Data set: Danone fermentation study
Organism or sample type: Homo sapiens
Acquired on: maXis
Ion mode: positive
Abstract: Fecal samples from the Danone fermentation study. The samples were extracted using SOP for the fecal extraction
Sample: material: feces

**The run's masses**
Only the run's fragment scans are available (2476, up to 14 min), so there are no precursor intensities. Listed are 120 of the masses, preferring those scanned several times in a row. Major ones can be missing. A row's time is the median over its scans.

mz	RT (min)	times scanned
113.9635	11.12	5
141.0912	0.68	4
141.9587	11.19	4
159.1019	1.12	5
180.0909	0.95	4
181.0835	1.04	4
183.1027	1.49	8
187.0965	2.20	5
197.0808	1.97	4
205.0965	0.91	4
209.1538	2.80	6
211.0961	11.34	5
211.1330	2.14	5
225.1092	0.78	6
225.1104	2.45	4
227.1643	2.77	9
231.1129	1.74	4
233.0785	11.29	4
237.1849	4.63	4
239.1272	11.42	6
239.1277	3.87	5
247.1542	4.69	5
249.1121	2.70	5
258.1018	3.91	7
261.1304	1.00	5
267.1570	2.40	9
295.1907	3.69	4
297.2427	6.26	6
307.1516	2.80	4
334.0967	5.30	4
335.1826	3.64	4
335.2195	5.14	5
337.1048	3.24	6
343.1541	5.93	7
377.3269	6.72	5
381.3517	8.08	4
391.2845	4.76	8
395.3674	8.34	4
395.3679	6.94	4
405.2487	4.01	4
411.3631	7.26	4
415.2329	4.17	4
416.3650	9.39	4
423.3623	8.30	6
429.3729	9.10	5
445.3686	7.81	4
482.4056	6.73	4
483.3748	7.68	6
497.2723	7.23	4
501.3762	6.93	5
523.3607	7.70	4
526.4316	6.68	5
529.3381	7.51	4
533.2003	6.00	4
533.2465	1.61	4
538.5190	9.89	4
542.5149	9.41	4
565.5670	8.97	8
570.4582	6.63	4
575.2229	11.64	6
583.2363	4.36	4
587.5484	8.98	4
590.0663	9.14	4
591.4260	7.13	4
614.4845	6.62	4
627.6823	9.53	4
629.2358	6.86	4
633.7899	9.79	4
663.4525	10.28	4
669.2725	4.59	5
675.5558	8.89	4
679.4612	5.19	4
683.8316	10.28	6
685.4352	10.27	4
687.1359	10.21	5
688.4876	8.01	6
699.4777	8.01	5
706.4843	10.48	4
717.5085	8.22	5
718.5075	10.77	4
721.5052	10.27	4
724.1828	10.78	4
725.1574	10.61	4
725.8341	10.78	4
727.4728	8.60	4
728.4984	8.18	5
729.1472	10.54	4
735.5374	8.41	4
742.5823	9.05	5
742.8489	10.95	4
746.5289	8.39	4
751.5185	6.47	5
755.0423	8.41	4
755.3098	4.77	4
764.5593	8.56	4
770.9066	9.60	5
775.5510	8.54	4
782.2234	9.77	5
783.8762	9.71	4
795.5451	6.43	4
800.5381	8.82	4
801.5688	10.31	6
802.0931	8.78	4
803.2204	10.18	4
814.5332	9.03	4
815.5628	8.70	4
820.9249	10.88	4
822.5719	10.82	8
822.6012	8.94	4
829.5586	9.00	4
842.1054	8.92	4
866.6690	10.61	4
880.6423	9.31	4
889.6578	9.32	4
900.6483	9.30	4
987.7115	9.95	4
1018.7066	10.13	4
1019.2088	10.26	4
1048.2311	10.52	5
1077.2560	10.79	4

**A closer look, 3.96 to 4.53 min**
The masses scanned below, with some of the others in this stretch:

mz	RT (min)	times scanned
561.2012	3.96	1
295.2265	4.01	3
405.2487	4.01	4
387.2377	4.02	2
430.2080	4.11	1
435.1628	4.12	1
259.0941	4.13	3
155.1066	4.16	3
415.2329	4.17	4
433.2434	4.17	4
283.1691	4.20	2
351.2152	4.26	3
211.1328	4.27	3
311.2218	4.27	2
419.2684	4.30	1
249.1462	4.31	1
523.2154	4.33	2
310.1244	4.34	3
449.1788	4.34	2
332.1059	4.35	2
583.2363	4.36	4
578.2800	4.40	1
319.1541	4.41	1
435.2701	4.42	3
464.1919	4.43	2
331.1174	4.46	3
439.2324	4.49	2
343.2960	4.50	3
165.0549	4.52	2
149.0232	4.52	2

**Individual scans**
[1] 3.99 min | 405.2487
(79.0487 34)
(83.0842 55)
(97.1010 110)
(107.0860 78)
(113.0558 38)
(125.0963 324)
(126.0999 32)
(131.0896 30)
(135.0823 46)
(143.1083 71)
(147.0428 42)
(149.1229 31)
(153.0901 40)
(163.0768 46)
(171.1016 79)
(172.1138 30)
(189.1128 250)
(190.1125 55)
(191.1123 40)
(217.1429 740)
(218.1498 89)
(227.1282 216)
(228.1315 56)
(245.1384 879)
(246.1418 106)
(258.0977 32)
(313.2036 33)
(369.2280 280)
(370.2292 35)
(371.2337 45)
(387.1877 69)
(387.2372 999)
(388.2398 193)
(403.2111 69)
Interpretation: Best ion formula, uncertain: C20H37O8+.
Peak assignments:
387.2372: C20H35O7+ (H2O lost)
369.2280: C20H33O6+ (2 H2O lost)
245.1384: C12H21O5+
227.1282: C12H19O4+
217.1429: C11H21O4+
189.1128: C9H17O4+
171.1016: C9H15O3+
153.0901: C9H13O2+
125.0963: C8H13O+
107.0860: C8H11+
97.1010: C7H13+

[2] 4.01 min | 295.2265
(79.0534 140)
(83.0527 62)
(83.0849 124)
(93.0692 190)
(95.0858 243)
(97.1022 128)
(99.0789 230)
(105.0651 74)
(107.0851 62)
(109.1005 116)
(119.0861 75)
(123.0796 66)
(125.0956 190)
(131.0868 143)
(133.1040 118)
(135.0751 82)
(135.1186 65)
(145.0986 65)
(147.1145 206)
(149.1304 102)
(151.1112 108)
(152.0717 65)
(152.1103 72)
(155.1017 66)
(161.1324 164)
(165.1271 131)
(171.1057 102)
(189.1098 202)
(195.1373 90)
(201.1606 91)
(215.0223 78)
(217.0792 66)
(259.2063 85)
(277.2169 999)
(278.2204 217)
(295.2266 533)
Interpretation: Composition C18H31O3+; not identified further.
Peak assignments:
295.2266: precursor
277.2169: C18H29O2+ (H2O lost)
259.2063: C18H27O+ (2 H2O lost)
195.1373: C12H19O2+
165.1271: C11H17O+
161.1324: C12H17+
151.1112: C10H15O+
125.0956: C8H13O+
123.0796: C8H11O+
119.0861: C9H11+
109.1005: C8H13+
107.0851: C8H11+
95.0858: C7H11+
93.0692: C7H9+
83.0849: C6H11+
79.0534: C6H7+

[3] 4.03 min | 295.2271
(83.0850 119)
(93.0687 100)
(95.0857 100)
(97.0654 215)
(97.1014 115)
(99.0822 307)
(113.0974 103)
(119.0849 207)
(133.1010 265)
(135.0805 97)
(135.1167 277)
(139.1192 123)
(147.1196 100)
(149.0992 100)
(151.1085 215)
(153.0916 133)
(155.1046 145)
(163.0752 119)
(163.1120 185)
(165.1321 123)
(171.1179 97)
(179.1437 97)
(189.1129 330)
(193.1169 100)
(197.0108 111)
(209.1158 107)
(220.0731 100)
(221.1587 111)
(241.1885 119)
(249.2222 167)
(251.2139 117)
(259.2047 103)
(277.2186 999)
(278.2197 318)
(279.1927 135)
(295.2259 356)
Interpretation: Composition C18H31O3+; not identified further.

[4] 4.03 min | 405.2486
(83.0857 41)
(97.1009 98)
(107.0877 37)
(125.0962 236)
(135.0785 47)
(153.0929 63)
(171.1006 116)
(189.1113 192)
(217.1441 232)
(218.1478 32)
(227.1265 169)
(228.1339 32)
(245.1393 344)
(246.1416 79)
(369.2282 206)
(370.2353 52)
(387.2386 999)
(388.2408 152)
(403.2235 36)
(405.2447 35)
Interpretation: Best ion formula, uncertain: C20H37O8+.
Peak assignments:
405.2447: precursor
387.2386: C20H35O7+ (H2O lost)
369.2282: C20H33O6+ (2 H2O lost)
227.1265: C12H19O4+
217.1441: C11H21O4+
189.1113: C9H17O4+
171.1006: C9H15O3+
125.0962: C8H13O+
97.1009: C7H13+
83.0857: C6H11+

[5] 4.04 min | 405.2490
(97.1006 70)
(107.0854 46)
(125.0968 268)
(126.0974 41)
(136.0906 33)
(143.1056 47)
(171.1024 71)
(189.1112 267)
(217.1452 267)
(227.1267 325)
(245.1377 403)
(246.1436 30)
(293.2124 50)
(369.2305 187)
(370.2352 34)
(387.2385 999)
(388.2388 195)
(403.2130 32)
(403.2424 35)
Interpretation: Best ion formula, uncertain: C20H37O8+.
Peak assignments:
387.2385: C20H35O7+ (H2O lost)
245.1377: C12H21O5+
227.1267: C12H19O4+
189.1112: C9H17O4+
143.1056: C8H15O2+
125.0968: C8H13O+
107.0854: C8H11+
97.1006: C7H13+

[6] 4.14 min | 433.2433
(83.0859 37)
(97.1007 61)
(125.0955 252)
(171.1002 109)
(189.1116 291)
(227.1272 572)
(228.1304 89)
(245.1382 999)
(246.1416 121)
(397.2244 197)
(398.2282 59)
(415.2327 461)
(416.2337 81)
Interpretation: Best ion formula, uncertain: C21H37O9+.
Peak assignments:
415.2327: C21H35O8+ (H2O lost)
245.1382: C12H21O5+
227.1272: C12H19O4+
189.1116: C9H17O4+
125.0955: C8H13O+
97.1007: C7H13+

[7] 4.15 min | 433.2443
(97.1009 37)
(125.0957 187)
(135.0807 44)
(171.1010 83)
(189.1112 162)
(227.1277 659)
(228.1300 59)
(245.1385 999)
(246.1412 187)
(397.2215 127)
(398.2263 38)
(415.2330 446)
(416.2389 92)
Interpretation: Best ion formula, uncertain: C21H37O9+.
Peak assignments:
415.2330: C21H35O8+ (H2O lost)
397.2215: C21H33O7+ (2 H2O lost)
245.1385: C12H21O5+
227.1277: C12H19O4+
189.1112: C9H17O4+
171.1010: C9H15O3+
135.0807: C9H11O+
125.0957: C8H13O+

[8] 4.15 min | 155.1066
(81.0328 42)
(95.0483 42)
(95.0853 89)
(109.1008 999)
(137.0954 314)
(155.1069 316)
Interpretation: Ion C9H15O2+, likely [M+H]+ of C9H14O2; structure open.
Peak assignments:
155.1069: precursor
137.0954: C9H13O+ (H2O lost)
109.1008: C8H13+ (CH2O2 lost)
95.0853: C7H11+ (C2H4O2 lost)
95.0483: C6H7O+ (C3H8O lost)
81.0328: C5H5O+ (C4H10O lost)
Structure candidates for C9H14O2 [M+H]+, most likely first:
2-nonen-4-olide, CCCCCC1C=CC(=O)O1: 0.43
2-butan-2-yl-2,3-dihydropyran-6-one, CCC(C)C1CC=CC(=O)O1: 0.05
2-butyl-3-methyl-2H-furan-5-one, CCCCC1OC(=O)C=C1C: 0.03
not listed: 0.49

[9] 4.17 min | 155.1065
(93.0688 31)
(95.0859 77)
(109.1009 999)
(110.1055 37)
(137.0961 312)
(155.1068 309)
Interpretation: Ion C9H15O2+, likely [M+H]+ of C9H14O2; structure open.
Peak assignments:
155.1068: precursor
137.0961: C9H13O+ (H2O lost)
109.1009: C8H13+ (CH2O2 lost)
95.0859: C7H11+ (C2H4O2 lost)
Structure candidates for C9H14O2 [M+H]+, most likely first:
2-nonen-4-olide, CCCCCC1C=CC(=O)O1: 0.43
2-butan-2-yl-2,3-dihydropyran-6-one, CCC(C)C1CC=CC(=O)O1: 0.05
2-butyl-3-methyl-2H-furan-5-one, CCCCC1OC(=O)C=C1C: 0.03
not listed: 0.49

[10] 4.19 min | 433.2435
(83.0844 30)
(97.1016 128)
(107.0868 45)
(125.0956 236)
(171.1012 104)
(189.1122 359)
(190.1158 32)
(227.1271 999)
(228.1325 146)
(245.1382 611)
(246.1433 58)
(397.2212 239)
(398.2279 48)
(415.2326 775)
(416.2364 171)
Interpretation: Best ion formula, uncertain: C21H37O9+.
Peak assignments:
415.2326: C21H35O8+ (H2O lost)
397.2212: C21H33O7+ (2 H2O lost)
245.1382: C12H21O5+
227.1271: C12H19O4+
189.1122: C9H17O4+
171.1012: C9H15O3+
125.0956: C8H13O+
97.1016: C7H13+

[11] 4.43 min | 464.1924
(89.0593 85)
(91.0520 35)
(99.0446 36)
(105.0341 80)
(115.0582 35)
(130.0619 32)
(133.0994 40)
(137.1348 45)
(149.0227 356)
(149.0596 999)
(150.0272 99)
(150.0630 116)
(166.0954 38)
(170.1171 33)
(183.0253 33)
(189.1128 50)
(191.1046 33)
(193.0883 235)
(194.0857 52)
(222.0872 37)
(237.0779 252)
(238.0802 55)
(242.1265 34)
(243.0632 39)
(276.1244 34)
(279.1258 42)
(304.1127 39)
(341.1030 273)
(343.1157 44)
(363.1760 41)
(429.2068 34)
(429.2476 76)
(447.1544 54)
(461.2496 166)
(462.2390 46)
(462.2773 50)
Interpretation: Composition C23H30NO9+; not identified further.
Peak assignments:
343.1157: C19H19O6+
237.0779: C15H11NO2+•
193.0883: C14H11N+•
189.1128: C9H17O4+
149.0596: C9H9O2+
149.0227: C8H5O3+
105.0341: C7H5O+
89.0593: C4H9O2+

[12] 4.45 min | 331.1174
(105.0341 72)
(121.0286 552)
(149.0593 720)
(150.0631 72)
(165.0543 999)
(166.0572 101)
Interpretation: Ion C18H19O6+, likely [M+H]+ of C18H18O6; structure open. Likely class: Benzene and substituted derivatives.
Peak assignments:
165.0543: C9H9O3+
149.0593: C9H9O2+
121.0286: C7H5O2+
105.0341: C7H5O+
Structure candidates for C18H18O6 [M+H]+, most likely first:
O=C(OCCOCCOC(=O)c1ccc(O)cc1)c1ccccc1 (in silico): 0.15
O=C(OCCOCCOC(=O)c1ccccc1O)c1ccccc1 (in silico): 0.03
not listed: 0.82

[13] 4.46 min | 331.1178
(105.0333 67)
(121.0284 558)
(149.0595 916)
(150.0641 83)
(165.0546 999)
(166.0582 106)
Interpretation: Ion C18H19O6+, likely [M+H]+ of C18H18O6; structure open.
Peak assignments:
165.0546: C9H9O3+
149.0595: C9H9O2+
121.0284: C7H5O2+
105.0333: C7H5O+
Structure candidates for C18H18O6 [M+H]+, most likely first:
O=C(OCCOCCOC(=O)c1ccc(O)cc1)c1ccccc1 (in silico): 0.15
O=C(OCCOCCOC(=O)c1ccccc1O)c1ccccc1 (in silico): 0.03
not listed: 0.82

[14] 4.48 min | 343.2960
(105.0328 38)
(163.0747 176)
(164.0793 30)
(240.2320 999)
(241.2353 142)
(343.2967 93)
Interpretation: Composition C19H39N2O3+; not identified further. Likely class: Carboxylic acids and derivatives.
Peak assignments:
343.2967: precursor
240.2320: C15H30NO+
163.0747: C10H11O2+

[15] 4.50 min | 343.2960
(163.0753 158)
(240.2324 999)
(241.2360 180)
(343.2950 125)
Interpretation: Composition C19H39N2O3+; not identified further.
Peak assignments:
343.2950: precursor
240.2324: C15H30NO+
163.0753: C10H11O2+

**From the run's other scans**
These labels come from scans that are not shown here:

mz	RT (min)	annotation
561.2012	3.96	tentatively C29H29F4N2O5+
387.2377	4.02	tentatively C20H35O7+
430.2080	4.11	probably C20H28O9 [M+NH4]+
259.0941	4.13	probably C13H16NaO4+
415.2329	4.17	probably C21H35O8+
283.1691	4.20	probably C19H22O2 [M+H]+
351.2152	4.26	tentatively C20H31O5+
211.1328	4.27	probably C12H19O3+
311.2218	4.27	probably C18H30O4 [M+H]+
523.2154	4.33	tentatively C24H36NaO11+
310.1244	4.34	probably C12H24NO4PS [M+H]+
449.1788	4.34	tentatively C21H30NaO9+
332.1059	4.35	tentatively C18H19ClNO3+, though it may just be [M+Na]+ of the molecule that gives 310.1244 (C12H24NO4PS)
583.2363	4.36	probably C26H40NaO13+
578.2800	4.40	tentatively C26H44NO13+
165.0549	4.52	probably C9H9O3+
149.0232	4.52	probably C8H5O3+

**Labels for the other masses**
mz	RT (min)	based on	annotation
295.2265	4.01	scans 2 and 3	C18H31O3+
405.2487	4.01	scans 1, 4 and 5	tentatively C20H37O8+
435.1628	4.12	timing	probably [M+Na]+ of the molecule that gives 430.2080 (C20H28O9)
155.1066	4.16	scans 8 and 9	probably C9H14O2 [M+H]+
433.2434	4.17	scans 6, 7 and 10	tentatively C21H37O9+
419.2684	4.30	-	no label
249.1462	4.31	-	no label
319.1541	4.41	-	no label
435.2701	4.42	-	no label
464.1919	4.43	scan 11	C23H30NO9+
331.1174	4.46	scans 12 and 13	probably C18H18O6 [M+H]+
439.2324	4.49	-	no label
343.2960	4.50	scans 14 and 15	C19H39N2O3+

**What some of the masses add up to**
- At 4.11 min, 2 masses probably come from one molecule, C20H28O9: 430.2080 [M+NH4]+ and 435.1628 [M+Na]+.